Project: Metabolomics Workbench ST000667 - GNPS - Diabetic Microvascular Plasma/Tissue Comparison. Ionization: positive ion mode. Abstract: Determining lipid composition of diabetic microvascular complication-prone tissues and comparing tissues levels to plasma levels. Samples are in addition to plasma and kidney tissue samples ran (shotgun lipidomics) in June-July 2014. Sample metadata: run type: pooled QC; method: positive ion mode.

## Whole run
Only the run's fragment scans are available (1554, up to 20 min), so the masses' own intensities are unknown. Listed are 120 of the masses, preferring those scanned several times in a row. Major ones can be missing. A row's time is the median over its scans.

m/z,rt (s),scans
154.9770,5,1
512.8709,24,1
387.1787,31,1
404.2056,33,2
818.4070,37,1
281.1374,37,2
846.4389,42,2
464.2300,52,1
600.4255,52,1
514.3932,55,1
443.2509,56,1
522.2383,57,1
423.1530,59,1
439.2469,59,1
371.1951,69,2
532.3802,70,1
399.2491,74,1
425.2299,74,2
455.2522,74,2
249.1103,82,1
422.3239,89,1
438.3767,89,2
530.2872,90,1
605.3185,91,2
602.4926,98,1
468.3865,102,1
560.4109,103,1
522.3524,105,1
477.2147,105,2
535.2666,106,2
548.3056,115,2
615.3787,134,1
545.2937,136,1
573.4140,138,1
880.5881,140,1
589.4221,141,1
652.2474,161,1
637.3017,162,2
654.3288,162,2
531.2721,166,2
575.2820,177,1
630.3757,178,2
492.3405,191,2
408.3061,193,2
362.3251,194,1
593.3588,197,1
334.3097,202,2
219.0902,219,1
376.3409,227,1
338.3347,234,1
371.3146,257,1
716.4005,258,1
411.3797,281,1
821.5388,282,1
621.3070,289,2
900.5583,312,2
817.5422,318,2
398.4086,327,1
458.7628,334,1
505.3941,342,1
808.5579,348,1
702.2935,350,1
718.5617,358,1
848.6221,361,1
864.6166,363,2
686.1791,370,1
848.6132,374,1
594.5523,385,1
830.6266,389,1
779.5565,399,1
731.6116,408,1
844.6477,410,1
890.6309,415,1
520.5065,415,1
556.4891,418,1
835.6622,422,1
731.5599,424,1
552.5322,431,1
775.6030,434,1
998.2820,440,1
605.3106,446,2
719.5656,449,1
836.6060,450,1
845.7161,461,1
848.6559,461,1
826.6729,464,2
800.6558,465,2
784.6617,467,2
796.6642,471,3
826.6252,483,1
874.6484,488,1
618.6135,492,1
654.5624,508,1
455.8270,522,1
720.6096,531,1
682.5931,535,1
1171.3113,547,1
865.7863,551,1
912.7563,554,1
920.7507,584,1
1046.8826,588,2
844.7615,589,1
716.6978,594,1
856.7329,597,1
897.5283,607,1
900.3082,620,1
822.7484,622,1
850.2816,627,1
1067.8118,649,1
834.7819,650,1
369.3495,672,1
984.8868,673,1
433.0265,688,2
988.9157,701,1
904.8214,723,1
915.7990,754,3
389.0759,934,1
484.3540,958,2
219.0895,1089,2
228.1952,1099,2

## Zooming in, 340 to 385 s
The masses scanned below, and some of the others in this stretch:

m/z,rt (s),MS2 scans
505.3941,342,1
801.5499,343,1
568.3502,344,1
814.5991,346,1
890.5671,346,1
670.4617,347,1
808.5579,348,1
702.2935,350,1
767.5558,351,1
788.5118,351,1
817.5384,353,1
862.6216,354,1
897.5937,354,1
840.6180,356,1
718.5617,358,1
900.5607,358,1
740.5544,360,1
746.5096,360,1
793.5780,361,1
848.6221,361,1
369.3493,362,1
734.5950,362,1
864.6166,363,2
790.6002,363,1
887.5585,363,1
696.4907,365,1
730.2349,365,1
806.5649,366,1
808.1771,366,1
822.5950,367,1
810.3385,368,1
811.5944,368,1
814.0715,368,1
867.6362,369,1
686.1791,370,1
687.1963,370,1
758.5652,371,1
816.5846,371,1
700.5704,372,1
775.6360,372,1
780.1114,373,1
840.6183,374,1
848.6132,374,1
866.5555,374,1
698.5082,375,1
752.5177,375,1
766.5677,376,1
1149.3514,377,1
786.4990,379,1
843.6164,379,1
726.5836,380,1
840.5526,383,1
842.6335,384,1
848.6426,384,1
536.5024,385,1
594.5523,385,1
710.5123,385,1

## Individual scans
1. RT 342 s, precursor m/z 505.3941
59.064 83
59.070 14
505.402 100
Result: Likely siloxane background ion. A better scan would help confirm this. (p = 0.83)

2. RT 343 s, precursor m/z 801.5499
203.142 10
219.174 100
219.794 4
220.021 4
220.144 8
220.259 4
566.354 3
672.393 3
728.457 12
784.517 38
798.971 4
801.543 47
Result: Tentatively Irganox 3114, CC(C)(C)c1cc(Cn2c(=O)n(Cc3cc(C(C)(C)C)c(O)c(C(C)(C)C)c3)c(=O)n(Cc3cc(C(C)(C)C)c(O)c(C(C)(C)C)c3)c2=O)cc(C(C)(C)C)c1O (C48H69N3O6, [M+NH4]+). (p = 0.66). Class: Benzene and substituted derivatives.
Fragment ions: m/z 801.543 C48H73N4O6+ precursor | m/z 220.144 C12H18N3O+ | m/z 219.174 C15H23O+ | m/z 203.142 C14H19O+
Candidates for C48H69N3O6 [M+NH4]+, with the chance of each: Irganox 3114, CC(C)(C)c1cc(Cn2c(=O)n(Cc3cc(C(C)(C)C)c(O)c(C(C)(C)C)c3)c(=O)n(Cc3cc(C(C)(C)C)c(O)c(C(C)(C)C)c3)c2=O)cc(C(C)(C)C)c1O (0.66) | other (0.34)

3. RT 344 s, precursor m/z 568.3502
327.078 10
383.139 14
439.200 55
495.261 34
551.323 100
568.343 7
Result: Formula candidates: C36H46N3O3+, score 0.36.

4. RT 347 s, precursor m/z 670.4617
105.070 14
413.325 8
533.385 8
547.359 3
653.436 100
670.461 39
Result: Tentative composition C40H64NO7+. A better scan would help confirm this.

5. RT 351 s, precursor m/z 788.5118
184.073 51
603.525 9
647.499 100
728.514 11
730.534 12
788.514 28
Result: The ion is C45H75NO8P+.

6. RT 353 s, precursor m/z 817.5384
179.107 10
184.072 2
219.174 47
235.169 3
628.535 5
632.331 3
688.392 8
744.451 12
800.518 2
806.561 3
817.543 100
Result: The ion is C48H73N4O7+. (p = 0.94). Class: Benzene and substituted derivatives.
Fragment ions: m/z 817.543 C48H73N4O7+ precursor | m/z 800.518 C48H70N3O7+ loss of NH3 | m/z 688.392 C40H54N3O7+ loss of C8H19N | m/z 632.331 C36H46N3O7+ loss of C12H27N | m/z 235.169 C15H23O2+ | m/z 219.174 C15H23O+ | m/z 184.072 C7H10N3O3+ | m/z 179.107 C11H15O2+
Candidates for C48H69N3O7 [M+NH4]+, with the chance of each: CC(C)(C)c1cc(Cn2c(=O)n(Cc3cc(C(C)(C)C)c(O)c(C(C)(C)C)c3)c(=O)n(Cc3cc(C(C)(C)C)c(O)c(C(C)(C)CO)c3)c2=O)cc(C(C)(C)C)c1O (in silico) (0.08) | CC(C)(C)c1cc(Cn2c(=O)n(Cc3cc(C(C)(C)C)c(O)c(C(C)(C)C)c3)c(=O)n(Cc3cc(C(C)(C)C)c(O)c(C(C)(C)C)c3O)c2=O)cc(C(C)(C)C)c1O (in silico) (0.06) | other (0.86)

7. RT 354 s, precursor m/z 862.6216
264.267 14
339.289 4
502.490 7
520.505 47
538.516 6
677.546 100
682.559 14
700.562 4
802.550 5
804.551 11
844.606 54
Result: C46H88NO13+; most likely C46H87NO13 as [M+H]+. No structure assigned. (p = 0.98). Class: Sphingolipids.
Fragment ions: m/z 804.551 C42H78NO13+ loss of C4H10 | m/z 682.559 C40H76NO7+ loss of C6H12O6 | m/z 538.516 C34H68NO3+ | m/z 264.267 C18H34N+

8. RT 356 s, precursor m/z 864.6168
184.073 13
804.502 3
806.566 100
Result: Tentatively the lipid Hex2Cer 34:1;O2 (C46H87NO13, [M+H]+). What was isolated is the M+2 isotope of that ion. (p = 0.69)

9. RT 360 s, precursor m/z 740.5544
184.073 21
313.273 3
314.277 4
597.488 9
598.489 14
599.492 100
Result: Formula candidates: C42H79NO7P+, score 0.73. If right, neutral C42H78NO7P, [M+H]+.

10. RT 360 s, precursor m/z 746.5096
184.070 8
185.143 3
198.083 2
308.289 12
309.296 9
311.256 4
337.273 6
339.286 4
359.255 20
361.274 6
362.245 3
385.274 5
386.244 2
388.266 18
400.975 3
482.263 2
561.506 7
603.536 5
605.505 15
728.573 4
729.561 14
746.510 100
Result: Tentative composition C43H73NO7P+.

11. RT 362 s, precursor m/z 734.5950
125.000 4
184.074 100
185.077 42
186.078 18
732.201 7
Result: C41H85NO7P+; most likely C41H84NO7P as [M+H]+. No structure assigned. (p = 0.84). Class: Glycerophospholipids.
Fragment ions: m/z 184.074 C5H15NO4P+

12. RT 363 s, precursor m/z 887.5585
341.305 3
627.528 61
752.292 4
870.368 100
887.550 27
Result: The ion is C47H84O13P+. Some main peaks are unassigned, so the spectrum may be mixed.

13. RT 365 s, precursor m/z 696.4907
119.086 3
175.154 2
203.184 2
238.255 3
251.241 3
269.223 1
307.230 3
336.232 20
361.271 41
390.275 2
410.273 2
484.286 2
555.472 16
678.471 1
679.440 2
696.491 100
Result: Tentatively the lipid PE O-34:5 (C39H70NO7P, [M+H]+). (p = 0.54).
Fragment ions: m/z 696.491 C39H71NO7P+ precursor | m/z 361.271 C23H37O3+ | m/z 336.232 C23H30NO+ | m/z 119.086 C9H11+

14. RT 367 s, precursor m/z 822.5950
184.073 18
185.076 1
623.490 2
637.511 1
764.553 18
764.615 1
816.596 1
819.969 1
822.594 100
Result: Formula only (level 4): ion C47H85NO8P+; adduct uncertain.
Fragment ions: m/z 822.594 C47H85NO8P+ precursor | m/z 184.073 C5H15NO4P+

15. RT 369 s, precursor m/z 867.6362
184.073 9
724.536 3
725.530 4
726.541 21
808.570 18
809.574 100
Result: Tentative composition C50H89N2NaO6P+.

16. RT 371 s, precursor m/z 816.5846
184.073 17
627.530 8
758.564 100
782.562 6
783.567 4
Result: Tentatively the lipid PC O-40:8 (C48H82NO7P, [M+H]+). A better scan would help confirm this. (p = 0.68).
Fragment ions: m/z 758.564 C46H79O6P+• | m/z 627.530 C41H71O4+ loss of C7H12NO3P | m/z 184.073 C5H15NO4P+

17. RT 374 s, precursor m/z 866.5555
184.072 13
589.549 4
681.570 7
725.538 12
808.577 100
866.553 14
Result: Tentative composition C51H79NO8P+. What was isolated is the M+2 isotope of that ion.

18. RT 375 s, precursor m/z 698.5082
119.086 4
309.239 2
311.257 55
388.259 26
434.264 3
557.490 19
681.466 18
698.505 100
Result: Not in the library, but it fragments like PE O-34:3 offset by -2.0157 = -H2. (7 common, 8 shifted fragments) Likely C39H72NO7P, observed as [M+H]+. Treat the relationship as a lead only.
Fragment ions: m/z 698.505 C39H73NO7P+ precursor | m/z 557.490 C37H65O3+ loss of C2H8NO4P | m/z 388.259 C20H39NO4P+ | m/z 311.257 C19H35O3+ | m/z 119.086 C9H11+

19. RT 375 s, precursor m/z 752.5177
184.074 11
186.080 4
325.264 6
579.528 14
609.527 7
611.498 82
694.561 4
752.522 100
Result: The ion is C42H75NO8P+.

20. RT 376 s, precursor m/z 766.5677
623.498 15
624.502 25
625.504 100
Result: Tentative composition C44H81NO7P+.

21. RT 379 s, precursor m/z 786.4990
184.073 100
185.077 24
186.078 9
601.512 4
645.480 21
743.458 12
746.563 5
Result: Tentative composition C43H74NNaO8P+. (p = 0.79). Class: Glycerophospholipids. A better scan would help confirm this.
Fragment ions: m/z 743.458 C41H69NaO8P+ loss of C2H5N

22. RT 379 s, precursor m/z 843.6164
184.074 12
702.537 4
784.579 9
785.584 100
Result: C46H88N2O9P+; most likely C46H84NO9P as [M+NH4]+. No structure assigned. (p = 0.72).
Fragment ions: m/z 785.584 C43H82N2O8P+ loss of C3H6O | m/z 784.579 C44H83NO8P+ loss of C2H5NO | m/z 184.074 C5H15NO4P+

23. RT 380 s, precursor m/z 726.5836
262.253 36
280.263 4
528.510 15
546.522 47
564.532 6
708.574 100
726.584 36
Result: Probably HexCer 36:2;O2, C42H79NO8, as [M+H]+. (p = 0.72).
Fragment ions: m/z 726.584 C42H80NO8+ precursor | m/z 708.574 C42H78NO7+ loss of H2O | m/z 564.532 C36H70NO3+ loss of C6H10O5 | m/z 546.522 C36H68NO2+ loss of C6H12O6 | m/z 262.253 C18H32N+

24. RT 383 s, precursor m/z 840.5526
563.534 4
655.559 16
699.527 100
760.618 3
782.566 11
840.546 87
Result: Fragments are those of a phosphatidylethanolamine. Mass fits PE 44:10, C49H78NO8P, as [M+H]+. Only the total of carbons and double bonds is known.

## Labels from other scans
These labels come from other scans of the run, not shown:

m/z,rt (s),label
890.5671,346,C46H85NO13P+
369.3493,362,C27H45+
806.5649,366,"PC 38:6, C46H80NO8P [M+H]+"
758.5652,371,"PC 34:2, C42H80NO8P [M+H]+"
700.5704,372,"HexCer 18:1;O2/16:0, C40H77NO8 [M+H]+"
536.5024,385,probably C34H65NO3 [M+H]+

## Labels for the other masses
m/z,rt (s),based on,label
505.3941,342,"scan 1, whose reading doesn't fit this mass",unassigned
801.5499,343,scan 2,"tentatively Irganox 3114, C48H69N3O6 [M+NH4]+, usually a lab contaminant"
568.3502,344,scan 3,unassigned
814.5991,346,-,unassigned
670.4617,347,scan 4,tentatively C40H64NO7+
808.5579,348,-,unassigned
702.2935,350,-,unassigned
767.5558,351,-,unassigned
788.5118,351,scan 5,probably C45H75NO8P+
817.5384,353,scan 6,C48H73N4O7+
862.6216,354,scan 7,probably C46H87NO13 [M+H]+
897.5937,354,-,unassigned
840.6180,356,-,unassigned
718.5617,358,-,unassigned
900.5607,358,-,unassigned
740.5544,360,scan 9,unassigned
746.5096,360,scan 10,tentatively C43H73NO7P+
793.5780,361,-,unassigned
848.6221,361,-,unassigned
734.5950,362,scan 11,probably C41H84NO7P [M+H]+
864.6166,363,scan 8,perhaps an isotope peak of C46H88NO13+
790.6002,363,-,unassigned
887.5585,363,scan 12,probably C47H84O13P+ (the spectrum may be mixed)
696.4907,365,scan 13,"tentatively PE O-34:5, C39H70NO7P [M+H]+"
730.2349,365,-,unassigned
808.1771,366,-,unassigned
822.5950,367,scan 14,C47H85NO8P+
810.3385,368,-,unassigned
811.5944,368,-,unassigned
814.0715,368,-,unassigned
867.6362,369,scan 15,tentatively C50H89N2NaO6P+
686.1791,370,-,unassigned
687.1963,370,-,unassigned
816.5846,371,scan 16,"tentatively PC O-40:8, C48H82NO7P [M+H]+"
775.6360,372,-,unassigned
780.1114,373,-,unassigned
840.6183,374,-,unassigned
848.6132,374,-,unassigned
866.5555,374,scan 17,perhaps an isotope peak of C51H79NO8P+
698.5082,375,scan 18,probably C39H72NO7P [M+H]+
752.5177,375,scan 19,probably C42H75NO8P+
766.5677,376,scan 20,tentatively C44H81NO7P+
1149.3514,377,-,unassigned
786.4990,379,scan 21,tentatively C43H74NNaO8P+
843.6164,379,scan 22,probably C46H84NO9P [M+NH4]+
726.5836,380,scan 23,"likely HexCer 36:2;O2, C42H79NO8 [M+H]+"
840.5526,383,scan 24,"PE 44:10, C49H78NO8P [M+H]+"
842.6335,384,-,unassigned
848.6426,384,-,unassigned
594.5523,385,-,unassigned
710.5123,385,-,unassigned